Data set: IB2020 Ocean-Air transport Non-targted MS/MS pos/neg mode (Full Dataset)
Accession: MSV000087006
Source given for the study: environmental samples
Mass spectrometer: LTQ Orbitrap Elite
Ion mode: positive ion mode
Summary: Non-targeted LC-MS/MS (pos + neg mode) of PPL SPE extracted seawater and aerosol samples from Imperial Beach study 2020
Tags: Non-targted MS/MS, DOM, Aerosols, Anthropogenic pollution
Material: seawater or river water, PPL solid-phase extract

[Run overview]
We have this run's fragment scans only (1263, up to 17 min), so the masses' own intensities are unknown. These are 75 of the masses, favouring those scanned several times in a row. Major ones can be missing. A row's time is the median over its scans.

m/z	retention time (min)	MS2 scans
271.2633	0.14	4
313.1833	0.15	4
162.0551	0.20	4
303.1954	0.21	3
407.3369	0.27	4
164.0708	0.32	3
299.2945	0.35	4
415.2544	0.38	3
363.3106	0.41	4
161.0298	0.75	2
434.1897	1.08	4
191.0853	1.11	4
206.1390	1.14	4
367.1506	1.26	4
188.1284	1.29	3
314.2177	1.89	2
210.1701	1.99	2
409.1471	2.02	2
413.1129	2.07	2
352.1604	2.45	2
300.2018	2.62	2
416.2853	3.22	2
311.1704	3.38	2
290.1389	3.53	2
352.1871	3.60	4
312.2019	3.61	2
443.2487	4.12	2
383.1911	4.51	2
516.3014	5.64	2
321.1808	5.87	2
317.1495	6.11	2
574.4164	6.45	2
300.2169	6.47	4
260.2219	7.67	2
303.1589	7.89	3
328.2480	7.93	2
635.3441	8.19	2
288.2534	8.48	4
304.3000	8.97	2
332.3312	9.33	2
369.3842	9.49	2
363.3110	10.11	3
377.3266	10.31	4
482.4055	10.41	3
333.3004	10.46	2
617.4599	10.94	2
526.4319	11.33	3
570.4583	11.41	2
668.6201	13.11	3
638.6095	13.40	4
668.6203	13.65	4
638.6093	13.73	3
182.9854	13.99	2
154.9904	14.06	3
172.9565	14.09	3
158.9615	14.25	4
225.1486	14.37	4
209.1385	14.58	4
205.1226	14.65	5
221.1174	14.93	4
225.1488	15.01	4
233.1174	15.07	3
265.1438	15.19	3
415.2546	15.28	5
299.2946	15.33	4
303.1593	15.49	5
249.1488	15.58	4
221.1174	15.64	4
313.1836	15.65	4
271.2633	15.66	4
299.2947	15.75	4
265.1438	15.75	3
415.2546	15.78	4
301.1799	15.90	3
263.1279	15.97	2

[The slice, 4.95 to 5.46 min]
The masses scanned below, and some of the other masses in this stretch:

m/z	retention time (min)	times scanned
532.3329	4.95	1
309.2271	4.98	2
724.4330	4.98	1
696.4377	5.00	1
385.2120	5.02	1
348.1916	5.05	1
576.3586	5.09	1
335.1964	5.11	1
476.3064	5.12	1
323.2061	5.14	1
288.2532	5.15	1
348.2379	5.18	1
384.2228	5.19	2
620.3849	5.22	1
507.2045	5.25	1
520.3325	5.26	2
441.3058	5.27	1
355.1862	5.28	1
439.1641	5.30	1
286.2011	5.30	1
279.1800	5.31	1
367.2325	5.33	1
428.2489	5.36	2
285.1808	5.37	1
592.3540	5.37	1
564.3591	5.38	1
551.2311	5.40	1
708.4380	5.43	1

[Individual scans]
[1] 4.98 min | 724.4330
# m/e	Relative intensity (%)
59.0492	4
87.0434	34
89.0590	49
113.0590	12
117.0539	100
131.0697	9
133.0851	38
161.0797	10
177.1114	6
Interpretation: Ion C31H66NO17+, likely [M+NH4]+ of C31H62O17; structure open. (p = 0.96).
Possible structures for C31H62O17 [M+NH4]+ (probability): COC(=O)COCCOCCOCCOCCOCCOCCOCCOCCOCCOCCOCCOCCOCCOCCO, p=44% | O=C(O)CCOCCOCCOCCOCCOCCOCCOCCOCCOCCOCCOCCOCCOCCOCCO, p=9% | none of these, p=47%
Assigned peaks: m/z 177.1114 C8H17O4+ | m/z 161.0797 C7H13O4+ | m/z 133.0851 C6H13O3+ | m/z 131.0697 C6H11O3+ | m/z 117.0539 C5H9O3+ | m/z 113.0590 C6H9O2+ | m/z 89.0590 C4H9O2+ | m/z 87.0434 C4H7O2+ | m/z 59.0492 C3H7O+

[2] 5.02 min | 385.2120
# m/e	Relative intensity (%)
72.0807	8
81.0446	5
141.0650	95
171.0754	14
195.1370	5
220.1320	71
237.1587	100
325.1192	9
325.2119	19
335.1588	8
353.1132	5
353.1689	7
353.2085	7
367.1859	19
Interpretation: Tentative composition C22H29N2O4+. A better scan would help confirm this. (p = 0.78).
Assigned peaks: m/z 237.1587 C13H21N2O2+ | m/z 220.1320 C13H18NO2+ | m/z 195.1370 C12H19O2+ | m/z 171.0754 C7H11N2O3+ | m/z 141.0650 C6H9N2O2+ | m/z 81.0446 C4H5N2+ | m/z 72.0807 C4H10N+

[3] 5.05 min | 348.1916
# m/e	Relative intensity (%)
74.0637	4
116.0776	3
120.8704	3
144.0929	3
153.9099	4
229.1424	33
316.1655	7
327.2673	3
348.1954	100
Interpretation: Tentative formulas, best first: C18H26N3O4+ 0.23.

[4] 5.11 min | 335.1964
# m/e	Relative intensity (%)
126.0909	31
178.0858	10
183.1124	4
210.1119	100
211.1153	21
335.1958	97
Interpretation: Ion C18H27N2O4+, likely [M+H]+ of C18H26N2O4; structure open. (p = 0.90).
Assigned peaks: m/z 335.1958 C18H27N2O4+ (precursor) | m/z 210.1119 C11H16NO3+ | m/z 183.1124 C9H15N2O2+ | m/z 178.0858 C10H12NO2+ | m/z 126.0909 C7H12NO+

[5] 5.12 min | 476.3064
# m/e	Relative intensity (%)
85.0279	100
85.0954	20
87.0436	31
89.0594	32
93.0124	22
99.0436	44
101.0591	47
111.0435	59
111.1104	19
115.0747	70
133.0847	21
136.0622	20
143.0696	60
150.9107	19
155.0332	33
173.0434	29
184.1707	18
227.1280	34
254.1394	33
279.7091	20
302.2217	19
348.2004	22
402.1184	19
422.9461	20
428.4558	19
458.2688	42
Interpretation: Ion C20H46NO11+, likely [M+NH4]+ of C20H42O11; structure open. A better scan would help confirm this. (p = 0.75).
Assigned peaks: m/z 173.0434 C7H9O5+ | m/z 155.0332 C7H7O4+ | m/z 143.0696 C7H11O3+ | m/z 133.0847 C6H13O3+ | m/z 115.0747 C6H11O2+ | m/z 111.0435 C6H7O2+ | m/z 101.0591 C5H9O2+ | m/z 99.0436 C5H7O2+ | m/z 89.0594 C4H9O2+ | m/z 87.0436 C4H7O2+ | m/z 85.0279 C4H5O2+

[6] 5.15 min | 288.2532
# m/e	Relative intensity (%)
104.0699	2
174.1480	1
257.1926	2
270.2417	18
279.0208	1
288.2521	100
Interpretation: Composition C16H34NO3+; not identified further. (p = 0.99).
Possible structures for C16H33NO3 [M+H]+ (probability): carboxymethyl-(2-hydroxydodecyl)-dimethylazanium, CCCCCCCCCCC(O)C[N+](C)(C)CC(=O)[O-], p=15% | none of these, p=85%
Assigned peaks: m/z 288.2521 C16H34NO3+ (precursor) | m/z 270.2417 C16H32NO2+ loss of H2O | m/z 174.1480 C9H20NO2+ | m/z 104.0699 C4H10NO2+

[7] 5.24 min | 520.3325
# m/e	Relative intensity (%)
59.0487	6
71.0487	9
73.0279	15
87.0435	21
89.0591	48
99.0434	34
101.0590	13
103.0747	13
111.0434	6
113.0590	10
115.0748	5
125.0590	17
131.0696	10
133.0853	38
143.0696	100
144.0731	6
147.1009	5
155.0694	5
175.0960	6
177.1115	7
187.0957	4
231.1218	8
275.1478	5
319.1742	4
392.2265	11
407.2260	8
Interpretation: Ion C22H50NO12+, likely [M+NH4]+ of C22H46O12; structure open. (p = 0.81).
Possible structures for C22H46O12 [M+NH4]+ (probability): undecaethylene glycol, OCCOCCOCCOCCOCCOCCOCCOCCOCCOCCOCCO, p=10% | none of these, p=90%
Assigned peaks: m/z 407.2260 C19H35O9+ | m/z 275.1478 C13H23O6+ | m/z 231.1218 C11H19O5+ | m/z 187.0957 C9H15O4+ | m/z 177.1115 C8H17O4+ | m/z 175.0960 C8H15O4+ | m/z 155.0694 C8H11O3+ | m/z 147.1009 C7H15O3+ | m/z 143.0696 C7H11O3+ | m/z 133.0853 C6H13O3+ | m/z 131.0696 C6H11O3+ | m/z 125.0590 C7H9O2+ | m/z 115.0748 C6H11O2+ | m/z 113.0590 C6H9O2+ | m/z 111.0434 C6H7O2+ | m/z 103.0747 C5H11O2+ | m/z 101.0590 C5H9O2+ | m/z 99.0434 C5H7O2+ | m/z 89.0591 C4H9O2+ | m/z 87.0435 C4H7O2+ | m/z 73.0279 C3H5O2+ | m/z 71.0487 C4H7O+ | m/z 59.0487 C3H7O+

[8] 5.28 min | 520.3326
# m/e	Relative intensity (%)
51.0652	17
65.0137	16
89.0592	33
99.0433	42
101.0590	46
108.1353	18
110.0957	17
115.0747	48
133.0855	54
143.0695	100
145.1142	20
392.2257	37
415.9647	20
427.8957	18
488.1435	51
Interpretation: Likely undecaethylene glycol, OCCOCCOCCOCCOCCOCCOCCOCCOCCOCCOCCO (C22H46O12, [M+NH4]+). (p = 0.81).
Possible structures for C22H46O12 [M+NH4]+ (probability): undecaethylene glycol, OCCOCCOCCOCCOCCOCCOCCOCCOCCOCCOCCO, p=81% | none of these, p=19%
Assigned peaks: m/z 143.0695 C7H11O3+ | m/z 133.0855 C6H13O3+ (piece *CCOCCOCCO) | m/z 115.0747 C6H11O2+ | m/z 101.0590 C5H9O2+ | m/z 99.0433 C5H7O2+ | m/z 89.0592 C4H9O2+ (piece *CCOCCO)

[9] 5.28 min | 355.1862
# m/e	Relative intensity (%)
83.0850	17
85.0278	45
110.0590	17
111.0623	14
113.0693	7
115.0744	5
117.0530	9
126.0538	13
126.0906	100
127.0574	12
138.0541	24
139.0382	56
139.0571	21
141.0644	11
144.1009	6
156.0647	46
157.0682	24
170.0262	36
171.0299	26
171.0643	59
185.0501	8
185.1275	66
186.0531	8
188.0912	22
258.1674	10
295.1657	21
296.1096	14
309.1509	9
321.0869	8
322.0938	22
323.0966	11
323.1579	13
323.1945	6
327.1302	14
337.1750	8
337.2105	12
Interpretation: Tentative composition C17H27N2O6+. (p = 0.51).
Assigned peaks: m/z 337.1750 C17H25N2O5+ loss of H2O | m/z 323.1579 C16H23N2O5+ loss of CH4O | m/z 188.0912 C8H14NO4+ | m/z 185.1275 C9H17N2O2+ | m/z 171.0643 C8H11O4+ | m/z 156.0647 C7H10NO3+ | m/z 144.1009 C7H14NO2+ | m/z 141.0644 C6H9N2O2+ | m/z 139.0382 C7H7O3+ | m/z 138.0541 C7H8NO2+ | m/z 126.0906 C7H12NO+ | m/z 126.0538 C6H8NO2+ | m/z 115.0744 C6H11O2+ | m/z 110.0590 C6H8NO+ | m/z 85.0278 C4H5O2+ | m/z 83.0850 C6H11+

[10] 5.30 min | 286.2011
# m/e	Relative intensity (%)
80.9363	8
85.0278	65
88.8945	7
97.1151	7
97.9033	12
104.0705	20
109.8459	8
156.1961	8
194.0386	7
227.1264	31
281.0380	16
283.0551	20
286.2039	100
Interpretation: Composition C15H28NO4+; not identified further. (p = 0.95).
Assigned peaks: m/z 227.1264 C12H19O4+ loss of C3H9N | m/z 104.0705 C4H10NO2+ | m/z 85.0278 C4H5O2+

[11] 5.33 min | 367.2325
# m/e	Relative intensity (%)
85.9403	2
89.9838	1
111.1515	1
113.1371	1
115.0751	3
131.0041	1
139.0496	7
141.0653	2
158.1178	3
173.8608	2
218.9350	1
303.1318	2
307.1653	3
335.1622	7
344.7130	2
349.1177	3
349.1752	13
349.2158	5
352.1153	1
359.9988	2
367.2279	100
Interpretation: Small ions: 141.0653 C6H9N2O2+, 139.0496 C6H7N2O2+, 115.0751 C6H11O2+.

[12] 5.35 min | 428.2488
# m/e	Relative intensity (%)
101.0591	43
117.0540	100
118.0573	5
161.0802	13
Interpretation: Ion C18H38NO10+, likely [M+NH4]+ of C18H34O10; structure open. (p = 0.94).
Possible structures for C18H34O10 [M+NH4]+ (probability): COC(=O)COCCOCCOCCOCCOCCOCCOCC(C)=O (in silico), p=7% | CCOC(=O)CCOCCOCCOCCOCCOCCOCC(=O)OC, p=6% | none of these, p=87%
Assigned peaks: m/z 161.0802 C7H13O4+ | m/z 117.0540 C5H9O3+ | m/z 101.0591 C5H9O2+

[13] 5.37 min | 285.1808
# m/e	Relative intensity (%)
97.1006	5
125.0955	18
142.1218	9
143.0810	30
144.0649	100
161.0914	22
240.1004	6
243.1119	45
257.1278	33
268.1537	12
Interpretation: Ion C14H25N2O4+, likely [M+H]+ of C14H24N2O4; structure open. (p = 0.79).
Possible structures for C14H24N2O4 [M+H]+ (probability): CCCCCC=CC(=O)NC(CCC(N)=O)C(=O)OC (in silico), p=15% | CCCCCC=CC(=O)NC(CCCC(N)=O)C(=O)O (in silico), p=4% | none of these, p=81%
Assigned peaks: m/z 268.1537 C14H22NO4+ loss of NH3 | m/z 161.0914 C6H13N2O3+ | m/z 144.0649 C6H10NO3+ | m/z 143.0810 C6H11N2O2+ | m/z 142.1218 C8H16NO+ | m/z 125.0955 C8H13O+ | m/z 97.1006 C7H13+

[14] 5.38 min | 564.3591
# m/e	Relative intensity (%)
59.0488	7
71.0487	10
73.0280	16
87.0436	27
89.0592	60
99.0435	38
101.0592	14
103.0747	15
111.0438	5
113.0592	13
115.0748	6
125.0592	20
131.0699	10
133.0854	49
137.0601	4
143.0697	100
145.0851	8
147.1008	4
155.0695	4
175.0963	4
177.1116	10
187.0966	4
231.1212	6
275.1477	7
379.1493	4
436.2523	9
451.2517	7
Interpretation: Ion C24H54NO13+, likely [M+NH4]+ of C24H50O13; structure open. (p = 0.94). Likely class: Organooxygen compounds.
Possible structures for C24H50O13 [M+NH4]+ (probability): dodecaethylene glycol, OCCOCCOCCOCCOCCOCCOCCOCCOCCOCCOCCOCCO, p=20% | none of these, p=80%
Assigned peaks: m/z 451.2517 C21H39O10+ | m/z 275.1477 C13H23O6+ | m/z 231.1212 C11H19O5+ | m/z 187.0966 C9H15O4+ | m/z 177.1116 C8H17O4+ | m/z 175.0963 C8H15O4+ | m/z 155.0695 C8H11O3+ | m/z 147.1008 C7H15O3+ | m/z 145.0851 C7H13O3+ | m/z 143.0697 C7H11O3+ | m/z 137.0601 C8H9O2+ | m/z 133.0854 C6H13O3+ | m/z 131.0699 C6H11O3+ | m/z 125.0592 C7H9O2+ | m/z 115.0748 C6H11O2+ | m/z 113.0592 C6H9O2+ | m/z 111.0438 C6H7O2+ | m/z 103.0747 C5H11O2+ | m/z 101.0592 C5H9O2+ | m/z 99.0435 C5H7O2+ | m/z 89.0592 C4H9O2+ | m/z 87.0436 C4H7O2+ | m/z 73.0280 C3H5O2+ | m/z 71.0487 C4H7O+ | m/z 59.0488 C3H7O+

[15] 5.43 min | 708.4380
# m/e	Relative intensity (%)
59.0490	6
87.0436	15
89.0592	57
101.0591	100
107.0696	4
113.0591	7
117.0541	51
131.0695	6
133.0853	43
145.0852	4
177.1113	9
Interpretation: Ion C31H66NO16+, likely [M+NH4]+ of C31H62O16; structure open. (p = 0.87).
Possible structures for C31H62O16 [M+NH4]+ (probability): CCOC(=O)CCOCCOCCOCCOCCOCCOCCOCCOCCOCCOCCOCCOCCOCCO (in silico), p=14% | OCCOCCOCCOCCOCCOCCOCCOCCOCCOCCOCCOCCOCCOCCOCC1CO1, p=4% | CCC(=O)OCCOCCOCCOCCOCCOCCOCCOCCOCCOCCOCCOCCOCCOCCO (in silico), p=3% | none of these, p=79%
Assigned peaks: m/z 177.1113 C8H17O4+ | m/z 145.0852 C7H13O3+ | m/z 133.0853 C6H13O3+ | m/z 131.0695 C6H11O3+ | m/z 117.0541 C5H9O3+ | m/z 113.0591 C6H9O2+ | m/z 107.0696 C4H11O3+ | m/z 101.0591 C5H9O2+ | m/z 89.0592 C4H9O2+ | m/z 87.0436 C4H7O2+ | m/z 59.0490 C3H7O+

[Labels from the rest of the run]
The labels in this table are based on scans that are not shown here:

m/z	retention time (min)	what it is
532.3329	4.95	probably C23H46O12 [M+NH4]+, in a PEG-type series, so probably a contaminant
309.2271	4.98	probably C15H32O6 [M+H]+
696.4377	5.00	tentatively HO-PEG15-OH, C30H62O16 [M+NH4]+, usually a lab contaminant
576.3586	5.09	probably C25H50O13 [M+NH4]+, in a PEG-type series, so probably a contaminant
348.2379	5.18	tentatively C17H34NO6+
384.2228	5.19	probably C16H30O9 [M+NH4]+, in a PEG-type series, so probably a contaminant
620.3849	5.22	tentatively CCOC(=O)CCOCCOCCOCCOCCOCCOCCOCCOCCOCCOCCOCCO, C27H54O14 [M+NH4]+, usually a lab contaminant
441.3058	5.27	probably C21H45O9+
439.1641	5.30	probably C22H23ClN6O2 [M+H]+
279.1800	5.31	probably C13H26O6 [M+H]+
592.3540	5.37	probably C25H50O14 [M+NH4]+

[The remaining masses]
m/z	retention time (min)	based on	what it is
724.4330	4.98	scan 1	probably C31H62O17 [M+NH4]+, in a PEG-type series, so probably a contaminant
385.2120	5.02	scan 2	tentatively C22H29N2O4+
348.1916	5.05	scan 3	unknown
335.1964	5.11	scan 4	probably C18H26N2O4 [M+H]+
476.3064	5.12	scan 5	probably C20H42O11 [M+NH4]+, in a PEG-type series, so probably a contaminant
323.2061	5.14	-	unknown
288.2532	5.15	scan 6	C16H34NO3+
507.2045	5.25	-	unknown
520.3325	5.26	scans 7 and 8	likely undecaethylene glycol, C22H46O12 [M+NH4]+, usually a lab contaminant
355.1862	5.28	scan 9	tentatively C17H27N2O6+
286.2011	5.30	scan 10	C15H28NO4+
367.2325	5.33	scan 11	unknown
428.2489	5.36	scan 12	probably C18H34O10 [M+NH4]+, in a PEG-type series, so probably a contaminant
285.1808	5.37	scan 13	probably C14H24N2O4 [M+H]+
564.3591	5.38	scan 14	probably C24H50O13 [M+NH4]+, in a PEG-type series, so probably a contaminant
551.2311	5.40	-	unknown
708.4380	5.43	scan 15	probably C31H62O16 [M+NH4]+